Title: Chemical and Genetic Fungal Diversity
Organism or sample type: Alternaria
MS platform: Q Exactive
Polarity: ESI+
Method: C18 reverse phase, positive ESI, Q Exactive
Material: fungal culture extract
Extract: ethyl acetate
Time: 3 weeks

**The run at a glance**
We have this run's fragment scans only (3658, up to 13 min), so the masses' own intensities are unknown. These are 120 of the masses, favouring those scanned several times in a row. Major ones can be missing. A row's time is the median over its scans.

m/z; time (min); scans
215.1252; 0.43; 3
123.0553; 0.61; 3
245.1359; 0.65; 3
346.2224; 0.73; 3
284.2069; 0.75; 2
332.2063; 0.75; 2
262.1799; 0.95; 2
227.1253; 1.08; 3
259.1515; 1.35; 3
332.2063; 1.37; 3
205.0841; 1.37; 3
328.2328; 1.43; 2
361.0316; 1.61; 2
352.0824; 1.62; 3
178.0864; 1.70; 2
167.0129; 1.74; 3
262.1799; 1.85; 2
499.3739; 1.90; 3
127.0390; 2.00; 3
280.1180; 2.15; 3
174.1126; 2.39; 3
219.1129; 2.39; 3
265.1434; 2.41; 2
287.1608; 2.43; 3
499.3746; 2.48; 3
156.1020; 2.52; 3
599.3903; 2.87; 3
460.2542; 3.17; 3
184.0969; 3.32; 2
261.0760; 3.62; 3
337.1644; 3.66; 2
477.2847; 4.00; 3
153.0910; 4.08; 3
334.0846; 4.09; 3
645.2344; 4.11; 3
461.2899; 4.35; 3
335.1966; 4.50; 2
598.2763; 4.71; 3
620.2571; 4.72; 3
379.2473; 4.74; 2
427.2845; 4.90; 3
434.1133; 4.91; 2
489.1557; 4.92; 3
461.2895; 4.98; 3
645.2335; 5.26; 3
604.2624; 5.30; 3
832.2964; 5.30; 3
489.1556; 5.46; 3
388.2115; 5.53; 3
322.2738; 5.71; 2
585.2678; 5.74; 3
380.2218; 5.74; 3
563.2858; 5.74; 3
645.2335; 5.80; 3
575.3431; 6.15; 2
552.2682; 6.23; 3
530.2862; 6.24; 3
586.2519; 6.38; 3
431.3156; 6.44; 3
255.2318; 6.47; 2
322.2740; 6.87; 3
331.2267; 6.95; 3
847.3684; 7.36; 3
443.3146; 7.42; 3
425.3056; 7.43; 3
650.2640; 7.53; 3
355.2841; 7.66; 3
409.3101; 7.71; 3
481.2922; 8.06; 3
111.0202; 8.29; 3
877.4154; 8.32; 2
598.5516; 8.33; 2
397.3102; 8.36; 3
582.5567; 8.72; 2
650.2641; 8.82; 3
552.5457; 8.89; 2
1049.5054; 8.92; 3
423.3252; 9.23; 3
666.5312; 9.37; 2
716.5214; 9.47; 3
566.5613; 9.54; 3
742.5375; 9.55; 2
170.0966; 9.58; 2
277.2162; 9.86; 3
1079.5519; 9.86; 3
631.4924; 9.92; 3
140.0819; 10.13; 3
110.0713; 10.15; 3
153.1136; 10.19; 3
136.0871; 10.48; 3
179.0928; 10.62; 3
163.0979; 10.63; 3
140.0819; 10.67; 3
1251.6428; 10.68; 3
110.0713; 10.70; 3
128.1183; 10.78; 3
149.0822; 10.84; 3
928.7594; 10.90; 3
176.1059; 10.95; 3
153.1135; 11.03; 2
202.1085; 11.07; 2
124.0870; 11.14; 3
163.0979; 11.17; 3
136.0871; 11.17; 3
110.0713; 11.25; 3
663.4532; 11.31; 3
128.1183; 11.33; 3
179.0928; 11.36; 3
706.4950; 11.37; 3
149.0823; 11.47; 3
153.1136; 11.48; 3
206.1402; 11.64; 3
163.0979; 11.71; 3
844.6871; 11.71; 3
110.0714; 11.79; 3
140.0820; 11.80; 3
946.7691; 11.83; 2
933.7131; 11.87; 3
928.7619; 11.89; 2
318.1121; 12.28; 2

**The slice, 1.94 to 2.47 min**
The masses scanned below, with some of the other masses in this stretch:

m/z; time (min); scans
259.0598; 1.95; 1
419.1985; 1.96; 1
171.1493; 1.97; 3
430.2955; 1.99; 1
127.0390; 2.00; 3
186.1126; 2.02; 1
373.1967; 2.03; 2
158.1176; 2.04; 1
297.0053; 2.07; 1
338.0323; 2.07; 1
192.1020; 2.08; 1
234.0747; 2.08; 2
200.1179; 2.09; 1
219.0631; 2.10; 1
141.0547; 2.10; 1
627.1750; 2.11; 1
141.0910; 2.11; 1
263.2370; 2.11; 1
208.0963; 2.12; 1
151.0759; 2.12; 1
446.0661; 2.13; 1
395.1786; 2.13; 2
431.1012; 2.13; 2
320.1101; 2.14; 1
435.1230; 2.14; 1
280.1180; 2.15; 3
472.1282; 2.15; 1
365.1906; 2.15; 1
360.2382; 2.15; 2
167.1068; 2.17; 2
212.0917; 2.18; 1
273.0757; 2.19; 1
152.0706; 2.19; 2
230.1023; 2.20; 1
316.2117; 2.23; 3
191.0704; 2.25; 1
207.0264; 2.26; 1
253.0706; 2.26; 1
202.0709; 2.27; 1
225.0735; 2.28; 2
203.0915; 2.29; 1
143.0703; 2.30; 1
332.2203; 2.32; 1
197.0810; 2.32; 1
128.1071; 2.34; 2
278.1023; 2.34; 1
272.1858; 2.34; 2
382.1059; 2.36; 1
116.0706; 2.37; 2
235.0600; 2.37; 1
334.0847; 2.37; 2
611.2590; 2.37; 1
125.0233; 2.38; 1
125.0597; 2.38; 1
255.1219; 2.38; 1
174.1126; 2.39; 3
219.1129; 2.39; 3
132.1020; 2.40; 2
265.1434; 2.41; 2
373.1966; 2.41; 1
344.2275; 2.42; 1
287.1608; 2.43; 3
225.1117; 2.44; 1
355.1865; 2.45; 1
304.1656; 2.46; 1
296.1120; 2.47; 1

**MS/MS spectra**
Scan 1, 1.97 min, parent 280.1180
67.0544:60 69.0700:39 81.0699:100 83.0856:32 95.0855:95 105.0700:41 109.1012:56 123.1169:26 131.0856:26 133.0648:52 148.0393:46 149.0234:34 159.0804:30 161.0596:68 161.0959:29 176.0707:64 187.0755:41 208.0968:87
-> Likely formula C14H17NO5 ([M+H]+, ion C14H18NO5+). Confidence 0.77.
Chance of each structure for C14H17NO5 [M+H]+:
- C=C1C(O)C2(C(=O)N1OC)C(=CCC)C=CC(=O)C2O (43%)
- CCC=C1C=CC(=O)C(O)C12C(=O)N(OC)C1(C)OC21 (7%)
- something else (50%)
Annotated peaks:
- 67.0544 C5H7+
- 69.0700 C5H9+
- 81.0699 C6H9+ (C8H9NO5 lost)
- 83.0856 C6H11+ (C8H7NO5 lost)
- 95.0855 C7H11+ (C7H7NO5 lost)
- 105.0700 C8H9+ (C6H9NO5 lost)
- 109.1012 C8H13+ (C6H5NO5 lost)
- 123.1169 C9H15+ (C5H3NO5 lost)
- 131.0856 C10H11+ (C4H7NO5 lost)
- 133.0648 C9H9O+ (C5H9NO4 lost)
- 148.0393 C8H6NO2+ (C6H12O3 lost)
- 149.0234 C8H5O3+ (C6H13NO2 lost)
- 159.0804 C11H11O+ (C3H7NO4 lost)
- 161.0596 C10H9O2+ (C4H9NO3 lost)
- 161.0959 C11H13O+ (C3H5NO4 lost)
- 176.0707 C10H10NO2+ (C4H8O3 lost)
- 187.0755 C12H11O2+ (C2H7NO3 lost)
- 208.0968 C11H14NO3+ (C3H4O2 lost)

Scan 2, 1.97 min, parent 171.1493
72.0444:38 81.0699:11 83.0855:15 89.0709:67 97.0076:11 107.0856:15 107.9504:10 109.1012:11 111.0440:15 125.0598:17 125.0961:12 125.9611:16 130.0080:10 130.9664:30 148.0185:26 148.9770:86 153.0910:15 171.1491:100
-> Composition C9H19N2O+; not identified further. This scan alone may not settle the call.

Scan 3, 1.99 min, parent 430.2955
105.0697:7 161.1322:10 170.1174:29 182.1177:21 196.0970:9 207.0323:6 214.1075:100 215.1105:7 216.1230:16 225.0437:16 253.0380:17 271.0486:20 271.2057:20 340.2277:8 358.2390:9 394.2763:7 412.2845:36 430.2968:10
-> C26H39NO4, [M+H]+: CCC(C)c1c(O)c(C(=O)C2C3C(C)CC(C)CC3C=CC2C2(C)OC2C)c(O)n1C or an isomer (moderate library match).
Annotated peaks:
- 105.0697 C8H9+
- 161.1322 C12H17+
- 170.1174 C9H16NO2+
- 182.1177 C10H16NO2+
- 196.0970 C10H14NO3+
- 214.1075 C10H16NO4+
- 340.2277 C22H30NO2+ (C4H10O2 lost)
- 358.2390 C22H32NO3+ (C4H8O lost)
- 412.2845 C26H38NO3+ (H2O lost)
- 430.2968 C26H40NO4+ (precursor)

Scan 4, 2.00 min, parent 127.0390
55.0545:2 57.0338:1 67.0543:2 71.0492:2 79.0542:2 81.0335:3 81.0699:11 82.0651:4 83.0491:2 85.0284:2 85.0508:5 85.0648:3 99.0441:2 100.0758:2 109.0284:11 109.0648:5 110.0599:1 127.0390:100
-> Composition C6H7O3+; not identified further.

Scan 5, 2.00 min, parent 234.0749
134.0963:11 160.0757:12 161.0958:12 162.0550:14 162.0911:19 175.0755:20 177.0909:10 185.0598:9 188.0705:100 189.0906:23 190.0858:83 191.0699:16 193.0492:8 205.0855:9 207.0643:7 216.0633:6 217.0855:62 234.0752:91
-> Precursor loses HNCO to 191.0699, CO2 to 190.0858, CH2O2 to 188.0705, C2H2O3 to 160.0757. Low-mass fragments fit 134.0963 C9H12N+.

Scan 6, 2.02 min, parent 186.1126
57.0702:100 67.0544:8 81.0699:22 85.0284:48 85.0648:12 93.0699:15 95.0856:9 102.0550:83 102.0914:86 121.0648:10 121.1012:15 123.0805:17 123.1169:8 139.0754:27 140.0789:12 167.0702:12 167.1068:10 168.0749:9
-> Likely formula C9H15NO3 ([M+H]+, ion C9H16NO3+). Confidence 0.82.
Chance of each structure for C9H15NO3 [M+H]+:
- CC(=O)CC(=O)NC(=O)CC(C)C (in silico) (7%)
- 2-methyl-N-(3-oxobutanoyl)butanamide, CCC(C)C(=O)NC(=O)CC(C)=O (6%)
- N-(3-oxobutanoyl)pentanamide, CCCCC(=O)NC(=O)CC(C)=O (4%)
- something else (83%)
Annotated peaks:
- 57.0702 C4H9+ (C5H7NO3 lost)
- 67.0544 C5H7+ (C4H9NO3 lost)
- 81.0699 C6H9+ (C3H7NO3 lost)
- 85.0284 C4H5O2+ (C5H11NO lost)
- 85.0648 C5H9O+ (C4H7NO2 lost)
- 93.0699 C7H9+ (C2H7NO3 lost)
- 95.0856 C7H11+ (C2H5NO3 lost)
- 102.0550 C4H8NO2+ (C5H8O lost)
- 102.0914 C5H12NO+ (C4H4O2 lost)
- 121.0648 C8H9O+
- 123.0805 C8H11O+ (CH5NO2 lost)
- 139.0754 C8H11O2+ (CH5NO lost)

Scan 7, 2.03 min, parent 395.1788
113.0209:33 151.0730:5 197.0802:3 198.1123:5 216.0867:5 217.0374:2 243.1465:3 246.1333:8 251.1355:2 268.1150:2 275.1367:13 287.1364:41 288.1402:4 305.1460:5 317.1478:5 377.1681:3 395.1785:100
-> Ion formula probably C17H28N2NaO7+. Confidence 0.68.
Annotated peaks:
- 113.0209 C3H6NaO3+
- 151.0730 C7H12NaO2+
- 197.0802 C10H13O4+ (C7H15N2NaO3 lost)
- 198.1123 C10H16NO3+ (C7H12NNaO4 lost)
- 216.0867 C9H14NO5+ (C8H14NNaO2 lost)
- 243.1465 C13H20N2NaO+ (C4H8O6 lost)
- 246.1333 C11H20NO5+ (C6H8NNaO2 lost)
- 268.1150 C11H19NNaO5+ (C6H9NO2 lost)
- 275.1367 C13H20N2NaO3+ (C4H8O4 lost)
- 287.1364 C14H20N2NaO3+ (C3H8O4 lost)
- 317.1478 C15H22N2NaO4+ (C2H6O3 lost)
- 377.1681 C17H26N2NaO6+ (H2O lost)
- 395.1785 C17H28N2NaO7+ (precursor)

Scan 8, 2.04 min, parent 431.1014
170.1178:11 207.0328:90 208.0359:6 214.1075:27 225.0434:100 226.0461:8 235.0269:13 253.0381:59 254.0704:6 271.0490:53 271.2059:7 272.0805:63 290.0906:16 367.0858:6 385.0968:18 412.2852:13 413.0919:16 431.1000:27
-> Precursor loses H2O to 413.0919, CH2O2 to 385.0968. Low-mass fragments fit 170.1178 C9H16NO2+.

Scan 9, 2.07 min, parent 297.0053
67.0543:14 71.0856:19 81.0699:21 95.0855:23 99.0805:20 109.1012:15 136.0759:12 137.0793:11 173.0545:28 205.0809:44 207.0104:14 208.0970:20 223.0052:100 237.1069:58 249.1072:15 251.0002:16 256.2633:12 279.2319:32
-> Precursor loses CH2O2 to 251.0002, C2H2O3 to 223.0052. Low-mass fragments fit 95.0855 C7H11+, 81.0699 C6H9+, 71.0856 C5H11+, 67.0543 C5H7+.

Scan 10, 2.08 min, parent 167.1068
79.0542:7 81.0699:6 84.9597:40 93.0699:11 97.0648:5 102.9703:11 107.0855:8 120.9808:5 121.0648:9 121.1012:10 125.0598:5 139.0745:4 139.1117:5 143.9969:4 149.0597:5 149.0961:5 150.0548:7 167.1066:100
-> Likely formula C10H14O2 ([M+H]+, ion C10H15O2+). Confidence 0.74.
Chance of each structure for C10H14O2 [M+H]+:
- Perillic acid, C=C(C)C1CC=C(C(=O)O)CC1 (20%)
- myrtenic acid, CC1(C)C2CC=C(C(=O)O)C1C2 (6%)
- something else (74%)
Annotated peaks:
- 79.0542 C6H7+ (C4H8O2 lost)
- 81.0699 C6H9+ (C4H6O2 lost)
- 93.0699 C7H9+ (C3H6O2 lost)
- 97.0648 C6H9O+ (C4H6O lost)
- 107.0855 C8H11+ (C2H4O2 lost)
- 121.0648 C8H9O+ (C2H6O lost)
- 121.1012 C9H13+ (CH2O2 lost)
- 125.0598 C7H9O2+ (C3H6 lost)
- 139.0745 C8H11O2+ (C2H4 lost)
- 139.1117 C9H15O+ (CO lost)
- 149.0961 C10H13O+ (H2O lost)
- 167.1066 C10H15O2+ (precursor)

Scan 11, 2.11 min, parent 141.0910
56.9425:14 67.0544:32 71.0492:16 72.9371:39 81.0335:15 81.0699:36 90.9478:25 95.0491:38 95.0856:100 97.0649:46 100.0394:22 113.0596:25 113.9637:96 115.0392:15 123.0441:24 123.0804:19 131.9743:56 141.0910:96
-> Composition C8H13O2+; not identified further. Confidence 0.99.
Annotated peaks:
- 67.0544 C5H7+ (C3H6O2 lost)
- 71.0492 C4H7O+ (C4H6O lost)
- 81.0335 C5H5O+ (C3H8O lost)
- 81.0699 C6H9+ (C2H4O2 lost)
- 95.0491 C6H7O+ (C2H6O lost)
- 95.0856 C7H11+ (CH2O2 lost)
- 97.0649 C6H9O+ (C2H4O lost)
- 113.0596 C6H9O2+ (C2H4 lost)
- 123.0804 C8H11O+ (H2O lost)
- 141.0910 C8H13O2+ (precursor)

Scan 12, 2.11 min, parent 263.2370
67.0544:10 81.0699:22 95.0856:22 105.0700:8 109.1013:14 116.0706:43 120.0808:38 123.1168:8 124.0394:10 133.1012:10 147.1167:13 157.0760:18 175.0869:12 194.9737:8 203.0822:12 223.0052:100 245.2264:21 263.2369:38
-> Precursor loses H2O to 245.2264. Low-mass fragments fit 147.1167 C11H15+, 133.1012 C10H13+, 123.1168 C9H15+, 109.1013 C8H13+, 105.0700 C8H9+, 95.0856 C7H11+, 81.0699 C6H9+, 67.0544 C5H7+.

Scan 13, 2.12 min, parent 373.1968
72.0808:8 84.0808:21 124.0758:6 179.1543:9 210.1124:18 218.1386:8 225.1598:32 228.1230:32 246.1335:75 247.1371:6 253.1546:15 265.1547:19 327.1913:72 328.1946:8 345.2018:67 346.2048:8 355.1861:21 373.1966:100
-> Composition C17H29N2O7+; not identified further. Confidence 0.99.
Annotated peaks:
- 72.0808 C4H10N+
- 84.0808 C5H10N+
- 124.0758 C7H10NO+
- 179.1543 C11H19N2+ (C6H10O7 lost)
- 210.1124 C11H16NO3+ (C6H13NO4 lost)
- 218.1386 C10H20NO4+ (C7H9NO3 lost)
- 225.1598 C12H21N2O2+ (C5H8O5 lost)
- 228.1230 C11H18NO4+ (C6H11NO3 lost)
- 246.1335 C11H20NO5+ (C6H9NO2 lost)
- 253.1546 C13H21N2O3+ (C4H8O4 lost)
- 265.1547 C14H21N2O3+ (C3H8O4 lost)
- 327.1913 C16H27N2O5+ (CH2O2 lost)
- 345.2018 C16H29N2O6+ (CO lost)
- 355.1861 C17H27N2O6+ (H2O lost)
- 373.1966 C17H29N2O7+ (precursor)

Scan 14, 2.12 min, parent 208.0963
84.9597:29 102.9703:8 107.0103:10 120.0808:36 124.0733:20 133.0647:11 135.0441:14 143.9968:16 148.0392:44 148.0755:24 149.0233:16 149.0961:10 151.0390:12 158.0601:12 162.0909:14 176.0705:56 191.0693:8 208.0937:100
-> Precursor loses CH4O to 176.0705, CH2O2 to 162.0909, C3H9N to 149.0233, C2H4O2 to 148.0755. Tentative formulas, best first: C11H14NO3+ 0.51. The first would be C11H13NO3 as [M+H]+. Under C11H14NO3+: peaks explained: 191.0693 C11H11O3+, 176.0705 C10H10NO2+, 162.0909 C10H12NO+, 158.0601 C10H8NO+, 151.0390 C8H7O3+, 149.0961 C10H13O+, 149.0233 C8H5O3+, 148.0755 C9H10NO+, 148.0392 C8H6NO2+, 135.0441 C8H7O2+, 133.0647 C9H9O+, 120.0808 C8H10N+.

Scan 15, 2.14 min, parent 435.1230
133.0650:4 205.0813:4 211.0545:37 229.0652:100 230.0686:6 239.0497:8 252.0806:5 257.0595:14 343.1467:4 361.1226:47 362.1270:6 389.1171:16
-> Precursor loses CH2O2 to 389.1171, C2H2O3 to 361.1226.

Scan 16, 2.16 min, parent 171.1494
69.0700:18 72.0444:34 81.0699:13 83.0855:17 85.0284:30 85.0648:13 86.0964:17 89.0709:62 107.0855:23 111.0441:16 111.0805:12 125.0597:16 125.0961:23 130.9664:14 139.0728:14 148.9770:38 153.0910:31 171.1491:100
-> Ion formula probably C9H19N2O+. Confidence 0.59.
Annotated peaks:
- 69.0700 C5H9+ (C4H10N2O lost)
- 72.0444 C3H6NO+ (C6H13N lost)
- 81.0699 C6H9+ (C3H10N2O lost)
- 83.0855 C6H11+ (C3H8N2O lost)
- 85.0648 C5H9O+ (C4H10N2 lost)
- 86.0964 C5H12N+ (C4H7NO lost)
- 89.0709 C3H9N2O+ (C6H10 lost)
- 107.0855 C8H11+
- 111.0805 C7H11O+ (C2H8N2 lost)
- 125.0961 C8H13O+ (CH6N2 lost)
- 171.1491 C9H19N2O+ (precursor)

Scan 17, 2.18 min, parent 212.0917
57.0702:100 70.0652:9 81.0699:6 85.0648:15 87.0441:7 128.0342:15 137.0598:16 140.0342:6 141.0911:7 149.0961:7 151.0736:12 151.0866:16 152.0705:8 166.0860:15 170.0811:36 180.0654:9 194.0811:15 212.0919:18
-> Composition C10H14NO4+; not identified further. Confidence 1.00.
Annotated peaks:
- 57.0702 C4H9+ (C6H5NO4 lost)
- 70.0652 C4H8N+ (C6H6O4 lost)
- 81.0699 C6H9+ (C4H5NO4 lost)
- 85.0648 C5H9O+ (C5H5NO3 lost)
- 87.0441 C4H7O2+ (C6H7NO2 lost)
- 128.0342 C5H6NO3+ (C5H8O lost)
- 137.0598 C8H9O2+ (C2H5NO2 lost)
- 140.0342 C6H6NO3+ (C4H8O lost)
- 141.0911 C8H13O2+ (C2HNO2 lost)
- 152.0705 C8H10NO2+ (C2H4O2 lost)
- 166.0860 C9H12NO2+ (CH2O2 lost)
- 170.0811 C8H12NO3+ (C2H2O lost)
- 180.0654 C9H10NO3+ (CH4O lost)
- 194.0811 C10H12NO3+ (H2O lost)
- 212.0919 C10H14NO4+ (precursor)

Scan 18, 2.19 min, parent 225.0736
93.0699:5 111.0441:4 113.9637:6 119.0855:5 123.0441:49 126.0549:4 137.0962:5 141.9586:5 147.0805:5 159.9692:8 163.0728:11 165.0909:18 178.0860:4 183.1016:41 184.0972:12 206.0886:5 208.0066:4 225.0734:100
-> Ion formula probably C9H14NaO5+. This scan alone may not settle the call.

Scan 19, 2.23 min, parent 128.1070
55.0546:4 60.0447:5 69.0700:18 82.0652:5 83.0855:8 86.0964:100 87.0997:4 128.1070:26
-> Composition C7H14NO+; not identified further. Confidence 1.00.
Chance of each structure:
- 3-Amino-5-methylhexanoic acid, CC(C)CC(N)CC(=O)O as [M+H-H2O]+ (24%)
- 4-butylazetidin-2-one, CCCCC1CC(=O)N1 as [M+H]+ (5%)
- 3-Amino-4-methylhexanoic acid, CCC(C)C(N)CC(=O)O as [M+H-H2O]+ (4%)
- 4-(2-methylpropyl)azetidin-2-one, CC(C)CC1CC(=O)N1 as [M+H]+ (3%)
- something else (64%)
Annotated peaks:
- 55.0546 C4H7+ (C3H7NO lost)
- 60.0447 C2H6NO+ (C5H8 lost)
- 69.0700 C5H9+ (C2H5NO lost)
- 82.0652 C5H8N+ (C2H6O lost)
- 83.0855 C6H11+ (CH3NO lost)
- 86.0964 C5H12N+ (C2H2O lost)
- 128.1070 C7H14NO+ (precursor)

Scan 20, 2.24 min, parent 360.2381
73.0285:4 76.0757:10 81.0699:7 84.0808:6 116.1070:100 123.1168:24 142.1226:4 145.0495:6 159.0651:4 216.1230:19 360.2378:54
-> Likely formula C18H33NO6 ([M+H]+, ion C18H34NO6+). Confidence 0.95.
Annotated peaks:
- 73.0285 C3H5O2+
- 76.0757 C3H10NO+
- 81.0699 C6H9+
- 84.0808 C5H10N+
- 116.1070 C6H14NO+
- 123.1168 C9H15+
- 142.1226 C8H16NO+
- 145.0495 C6H9O4+
- 159.0651 C7H11O4+
- 216.1230 C10H18NO4+ (C8H16O2 lost)
- 360.2378 C18H34NO6+ (precursor)

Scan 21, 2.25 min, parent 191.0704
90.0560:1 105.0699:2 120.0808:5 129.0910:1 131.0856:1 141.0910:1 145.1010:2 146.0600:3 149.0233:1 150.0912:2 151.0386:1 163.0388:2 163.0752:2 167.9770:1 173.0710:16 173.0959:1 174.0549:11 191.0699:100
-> Precursor loses CO to 163.0752, C2H4 to 163.0388, C3H2O3 to 105.0699. Low-mass fragments fit 151.0386 C8H7O3+, 141.0910 C8H13O2+, 131.0856 C10H11+, 129.0910 C7H13O2+, 105.0699 C8H9+.

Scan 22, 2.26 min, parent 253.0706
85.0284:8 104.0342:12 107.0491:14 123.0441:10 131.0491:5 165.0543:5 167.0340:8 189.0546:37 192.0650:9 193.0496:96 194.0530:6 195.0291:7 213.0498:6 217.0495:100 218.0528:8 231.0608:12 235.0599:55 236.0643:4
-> Likely formula C12H12O6 ([M+H]+, ion C12H13O6+). Confidence 0.99.
Chance of each structure for C12H12O6 [M+H]+:
- CC1(O)CC(=O)c2c(CC(=O)O)cc(O)cc2O1 (in silico) (12%)
- something else (88%)
Annotated peaks:
- 85.0284 C4H5O2+ (C8H8O4 lost)
- 107.0491 C7H7O+ (C5H6O5 lost)
- 123.0441 C7H7O2+ (C5H6O4 lost)
- 131.0491 C9H7O+ (C3H6O5 lost)
- 165.0543 C9H9O3+ (C3H4O3 lost)
- 167.0340 C8H7O4+ (C4H6O2 lost)
- 189.0546 C11H9O3+ (CH2O2 + H2O lost)
- 193.0496 C10H9O4+ (C2H4O2 lost)
- 195.0291 C9H7O5+ (C3H6O lost)
- 217.0495 C12H9O4+ (2 H2O lost)
- 235.0599 C12H11O5+ (H2O lost)

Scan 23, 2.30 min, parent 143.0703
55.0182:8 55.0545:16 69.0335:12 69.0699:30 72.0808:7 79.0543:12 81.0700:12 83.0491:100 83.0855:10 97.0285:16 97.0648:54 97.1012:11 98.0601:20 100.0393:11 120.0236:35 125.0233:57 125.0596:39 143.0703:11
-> Composition C7H11O3+; not identified further. Confidence 0.99.
Annotated peaks:
- 55.0182 C3H3O+ (C4H8O2 lost)
- 55.0545 C4H7+ (C3H4O3 lost)
- 69.0335 C4H5O+ (C3H6O2 lost)
- 69.0699 C5H9+ (C2H2O3 lost)
- 79.0543 C6H7+ (CH2O2 + H2O lost)
- 81.0700 C6H9+ (CH2O3 lost)
- 83.0491 C5H7O+ (C2H4O2 lost)
- 97.0285 C5H5O2+ (C2H6O lost)
- 97.0648 C6H9O+ (CH2O2 lost)
- 125.0596 C7H9O2+ (H2O lost)
- 143.0703 C7H11O3+ (precursor)

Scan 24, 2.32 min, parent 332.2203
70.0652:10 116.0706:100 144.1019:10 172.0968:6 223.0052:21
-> Low-mass fragments fit 172.0968 C8H14NO3+, 144.1019 C7H14NO2+, 116.0706 C5H10NO2+, 70.0652 C4H8N+.

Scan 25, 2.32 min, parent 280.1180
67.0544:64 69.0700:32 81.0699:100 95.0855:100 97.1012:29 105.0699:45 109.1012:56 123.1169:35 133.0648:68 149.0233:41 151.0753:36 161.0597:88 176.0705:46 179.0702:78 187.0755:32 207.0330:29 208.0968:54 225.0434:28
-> Ion formula probably C14H18NO5+. Confidence 0.64.
Chance of each structure for C14H17NO5 [M+H]+:
- C=C1C(O)C2(C(=O)N1OC)C(=CCC)C=CC(=O)C2O (21%)
- something else (79%)
Annotated peaks:
- 67.0544 C5H7+
- 69.0700 C5H9+
- 81.0699 C6H9+ (C8H9NO5 lost)
- 95.0855 C7H11+ (C7H7NO5 lost)
- 97.1012 C7H13+ (C7H5NO5 lost)
- 105.0699 C8H9+ (C6H9NO5 lost)
- 109.1012 C8H13+ (C6H5NO5 lost)
- 123.1169 C9H15+ (C5H3NO5 lost)
- 133.0648 C9H9O+ (C5H9NO4 lost)
- 149.0233 C8H5O3+ (C6H13NO2 lost)
- 151.0753 C9H11O2+ (C5H7NO3 lost)
- 161.0597 C10H9O2+ (C4H9NO3 lost)
- 176.0705 C10H10NO2+ (C4H8O3 lost)
- 179.0702 C10H11O3+ (C4H7NO2 lost)
- 187.0755 C12H11O2+ (C2H7NO3 lost)
- 208.0968 C11H14NO3+ (C3H4O2 lost)

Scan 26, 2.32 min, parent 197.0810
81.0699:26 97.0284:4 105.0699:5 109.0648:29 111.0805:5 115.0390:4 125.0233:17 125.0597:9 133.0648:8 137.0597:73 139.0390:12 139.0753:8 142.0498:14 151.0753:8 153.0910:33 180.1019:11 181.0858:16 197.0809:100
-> Likely formula C10H12O4 ([M+H]+, ion C10H13O4+). Confidence 0.92.
Annotated peaks:
- 81.0699 C6H9+ (C4H4O4 lost)
- 97.0284 C5H5O2+ (C5H8O2 lost)
- 105.0699 C8H9+ (C2H4O4 lost)
- 109.0648 C7H9O+ (C3H4O3 lost)
- 111.0805 C7H11O+ (C3H2O3 lost)
- 115.0390 C5H7O3+ (C5H6O lost)
- 125.0233 C6H5O3+ (C4H8O lost)
- 125.0597 C7H9O2+ (C3H4O2 lost)
- 133.0648 C9H9O+ (CH2O2 + H2O lost)
- 137.0597 C8H9O2+ (C2H4O2 lost)
- 139.0390 C7H7O3+ (C3H6O lost)
- 139.0753 C8H11O2+ (C2H2O2 lost)
- 151.0753 C9H11O2+ (CH2O2 lost)
- 153.0910 C9H13O2+ (CO2 lost)
- 197.0809 C10H13O4+ (precursor)

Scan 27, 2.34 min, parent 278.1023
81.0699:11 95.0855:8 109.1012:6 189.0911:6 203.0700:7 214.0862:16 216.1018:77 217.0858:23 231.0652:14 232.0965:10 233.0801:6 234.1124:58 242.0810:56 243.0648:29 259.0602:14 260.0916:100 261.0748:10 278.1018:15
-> Composition C14H16NO5+; not identified further. Confidence 0.99.
Annotated peaks:
- 81.0699 C6H9+ (C8H7NO5 lost)
- 95.0855 C7H11+ (C7H5NO5 lost)
- 109.1012 C8H13+ (C6H3NO5 lost)
- 189.0911 C12H13O2+ (C2H3NO3 lost)
- 203.0700 C12H11O3+ (C2H5NO2 lost)
- 214.0862 C13H12NO2+ (CH2O2 + H2O lost)
- 216.1018 C13H14NO2+ (CH2O3 lost)
- 217.0858 C13H13O3+ (CH3NO2 lost)
- 231.0652 C13H11O4+ (CH5NO lost)
- 232.0965 C13H14NO3+ (CH2O2 lost)
- 233.0801 C13H13O4+ (CH3NO lost)
- 234.1124 C13H16NO3+ (CO2 lost)
- 242.0810 C14H12NO3+ (2 H2O lost)
- 243.0648 C14H11O4+ (H2O + NH3 lost)
- 260.0916 C14H14NO4+ (H2O lost)
- 278.1018 C14H16NO5+ (precursor)

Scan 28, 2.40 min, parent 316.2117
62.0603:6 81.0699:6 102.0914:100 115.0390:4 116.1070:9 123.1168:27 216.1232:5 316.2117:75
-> [M+H]+ of C16H29NO5; a weak lead is COC(=O)CCC(=O)OCCN1C(C)(C)CC(O)CC1(C)C or something close to it. Confidence 0.52.
Chance of each structure for C16H29NO5 [M+H]+:
- COC(=O)CCC(=O)OCCN1C(C)(C)CC(O)CC1(C)C (21%)
- C=C(CC(=O)OC)OOCCN1C(C)(C)CC(O)CC1(C)C (6%)
- COC(=O)CCC(=O)OCCN1C(C)(C)CCC(O)C1(C)C (5%)
- COC(=O)CCC(=O)OC1CC(C)(C)N(CCO)C(C)(C)C1 (in silico) (3%)
- something else (65%)
Annotated peaks:
- 62.0603 C2H8NO+
- 81.0699 C6H9+
- 102.0914 C5H12NO+
- 115.0390 C5H7O3+
- 116.1070 C6H14NO+
- 123.1168 C9H15+ (C7H15NO5 lost)
- 216.1232 C10H18NO4+ (C6H12O lost)
- 316.2117 C16H30NO5+ (precursor)

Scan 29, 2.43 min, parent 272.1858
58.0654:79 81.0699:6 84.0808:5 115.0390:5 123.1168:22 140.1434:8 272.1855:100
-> Likely formula C14H25NO4 ([M+H]+, ion C14H26NO4+). Confidence 0.97. Likely class: Fatty Acyls.
Chance of each structure for C14H25NO4 [M+H]+:
- COC(=O)CCC(=O)OC1CC(C)(C)NC(C)(C)C1 (25%)
- CC1(C)CC(OC(=O)CCCC(=O)O)CC(C)(C)N1 (23%)
- CC(CC(=O)OC1CC(C)(C)NC(C)(C)C1)C(=O)O (4%)
- something else (48%)
Annotated peaks:
- 58.0654 C3H8N+
- 81.0699 C6H9+ (C8H17NO4 lost)
- 84.0808 C5H10N+ (C9H16O4 lost)
- 115.0390 C5H7O3+ (C9H19NO lost)
- 123.1168 C9H15+ (C5H11NO4 lost)
- 140.1434 C9H18N+ (C5H8O4 lost)
- 272.1855 C14H26NO4+ (precursor)

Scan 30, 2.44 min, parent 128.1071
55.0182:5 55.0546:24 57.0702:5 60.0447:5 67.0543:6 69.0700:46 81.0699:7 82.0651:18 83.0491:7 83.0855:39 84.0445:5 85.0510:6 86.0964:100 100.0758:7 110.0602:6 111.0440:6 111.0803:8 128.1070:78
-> Composition C7H14NO+; not identified further. Confidence 1.00.
Chance of each structure:
- 3-Amino-5-methylhexanoic acid, CC(C)CC(N)CC(=O)O as [M+H-H2O]+ (24%)
- 4-butylazetidin-2-one, CCCCC1CC(=O)N1 as [M+H]+ (5%)
- 3-Amino-4-methylhexanoic acid, CCC(C)C(N)CC(=O)O as [M+H-H2O]+ (4%)
- 4-(2-methylpropyl)azetidin-2-one, CC(C)CC1CC(=O)N1 as [M+H]+ (3%)
- something else (64%)
Annotated peaks:
- 55.0182 C3H3O+ (C4H11N lost)
- 55.0546 C4H7+ (C3H7NO lost)
- 57.0702 C4H9+ (C3H5NO lost)
- 60.0447 C2H6NO+ (C5H8 lost)
- 67.0543 C5H7+ (C2H7NO lost)
- 69.0700 C5H9+ (C2H5NO lost)
- 81.0699 C6H9+ (CH5NO lost)
- 82.0651 C5H8N+ (C2H6O lost)
- 83.0491 C5H7O+ (C2H7N lost)
- 83.0855 C6H11+ (CH3NO lost)
- 84.0445 C4H6NO+ (C3H8 lost)
- 86.0964 C5H12N+ (C2H2O lost)
- 100.0758 C5H10NO+ (C2H4 lost)
- 111.0803 C7H11O+ (NH3 lost)
- 128.1070 C7H14NO+ (precursor)

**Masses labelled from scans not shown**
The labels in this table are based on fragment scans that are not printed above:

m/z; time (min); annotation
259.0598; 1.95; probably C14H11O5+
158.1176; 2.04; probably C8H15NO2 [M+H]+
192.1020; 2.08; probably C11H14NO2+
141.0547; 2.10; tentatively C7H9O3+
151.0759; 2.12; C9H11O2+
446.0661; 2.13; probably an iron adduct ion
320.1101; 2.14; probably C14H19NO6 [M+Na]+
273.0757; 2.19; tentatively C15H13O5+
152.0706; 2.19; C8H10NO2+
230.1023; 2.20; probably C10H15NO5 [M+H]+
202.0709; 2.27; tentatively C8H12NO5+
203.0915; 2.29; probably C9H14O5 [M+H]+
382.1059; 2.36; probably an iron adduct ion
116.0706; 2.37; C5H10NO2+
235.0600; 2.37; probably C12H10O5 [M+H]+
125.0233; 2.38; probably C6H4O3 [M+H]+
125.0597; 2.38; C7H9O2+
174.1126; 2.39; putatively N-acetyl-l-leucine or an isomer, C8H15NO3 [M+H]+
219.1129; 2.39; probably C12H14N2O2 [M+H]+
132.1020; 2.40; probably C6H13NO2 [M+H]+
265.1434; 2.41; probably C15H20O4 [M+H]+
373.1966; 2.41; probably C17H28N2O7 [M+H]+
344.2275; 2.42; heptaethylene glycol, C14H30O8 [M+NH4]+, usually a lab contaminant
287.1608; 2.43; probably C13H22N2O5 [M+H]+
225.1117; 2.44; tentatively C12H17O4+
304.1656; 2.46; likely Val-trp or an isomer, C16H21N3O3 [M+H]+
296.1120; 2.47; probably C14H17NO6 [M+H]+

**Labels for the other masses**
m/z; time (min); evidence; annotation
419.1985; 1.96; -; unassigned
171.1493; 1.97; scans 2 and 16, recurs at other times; probably C9H19N2O+ (perhaps background, or a peak's tail)
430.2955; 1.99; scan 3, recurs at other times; tentatively CCC(C)c1c(O)c(C(=O)C2C3C(C)CC(C)CC3C=CC2C2(C)OC2C)c(O)n1C or an isomer, C26H39NO4 [M+H]+ (perhaps background, or a peak's tail)
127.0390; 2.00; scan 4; probably C6H7O3+
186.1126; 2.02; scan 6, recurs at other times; probably C9H15NO3 [M+H]+ (perhaps background, or a peak's tail)
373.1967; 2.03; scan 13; C17H29N2O7+
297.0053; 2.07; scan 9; unassigned
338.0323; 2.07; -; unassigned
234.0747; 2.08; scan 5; unassigned
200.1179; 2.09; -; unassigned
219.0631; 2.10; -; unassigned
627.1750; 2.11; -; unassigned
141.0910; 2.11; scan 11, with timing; probably [M+H-NH3]+ of the molecule that gives 158.1176 (C8H15NO2)
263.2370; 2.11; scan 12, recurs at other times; unassigned (perhaps background, or a peak's tail)
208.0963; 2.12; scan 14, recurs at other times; unassigned (perhaps background, or a peak's tail)
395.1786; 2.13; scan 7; tentatively C17H28N2NaO7+
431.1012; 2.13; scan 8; unassigned
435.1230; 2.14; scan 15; unassigned
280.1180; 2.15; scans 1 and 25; probably C14H17NO5 [M+H]+
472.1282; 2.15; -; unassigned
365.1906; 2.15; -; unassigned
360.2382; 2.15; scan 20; probably C18H33NO6 [M+H]+
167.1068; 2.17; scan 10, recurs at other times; probably C10H14O2 [M+H]+ (perhaps background, or a peak's tail)
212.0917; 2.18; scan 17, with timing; probably [M+H-H2O]+ of the molecule that gives 230.1023 (C10H15NO5)
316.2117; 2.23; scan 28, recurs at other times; tentatively COC(=O)CCC(=O)OCCN1C(C)(C)CC(O)CC1(C)C or an isomer, C16H29NO5 [M+H]+, usually a lab contaminant (perhaps background, or a peak's tail)
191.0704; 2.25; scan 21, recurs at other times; unassigned (perhaps background, or a peak's tail)
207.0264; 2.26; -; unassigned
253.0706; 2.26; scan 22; probably C12H12O6 [M+H]+
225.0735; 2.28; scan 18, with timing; probably [M+Na]+ of the molecule that gives 203.0915 (C9H14O5)
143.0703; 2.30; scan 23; C7H11O3+
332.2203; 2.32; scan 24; unassigned
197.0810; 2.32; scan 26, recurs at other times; probably C10H12O4 [M+H]+ (perhaps background, or a peak's tail)
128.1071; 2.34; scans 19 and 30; C7H14NO+
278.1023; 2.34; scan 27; C14H16NO5+
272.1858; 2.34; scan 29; probably C14H25NO4 [M+H]+
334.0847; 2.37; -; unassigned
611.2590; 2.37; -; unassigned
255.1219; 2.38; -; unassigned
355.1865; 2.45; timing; probably [M+H-H2O]+ of the molecule that gives 373.1966 (C17H28N2O7)

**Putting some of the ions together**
- At 2.04 min, 2 masses probably come from one molecule, C8H15NO2: 158.1176 [M+H]+ and 141.0910 [M+H-NH3]+.
- At 2.20 min, 2 masses probably come from one molecule, C10H15NO5: 230.1023 [M+H]+ and 212.0917 [M+H-H2O]+.
- At 2.29 min, 2 masses probably come from one molecule, C9H14O5: 203.0915 [M+H]+ and 225.0735 [M+Na]+.
- At 2.41 min, 2 masses probably come from one molecule, C17H28N2O7: 373.1966 [M+H]+ and 355.1865 [M+H-H2O]+.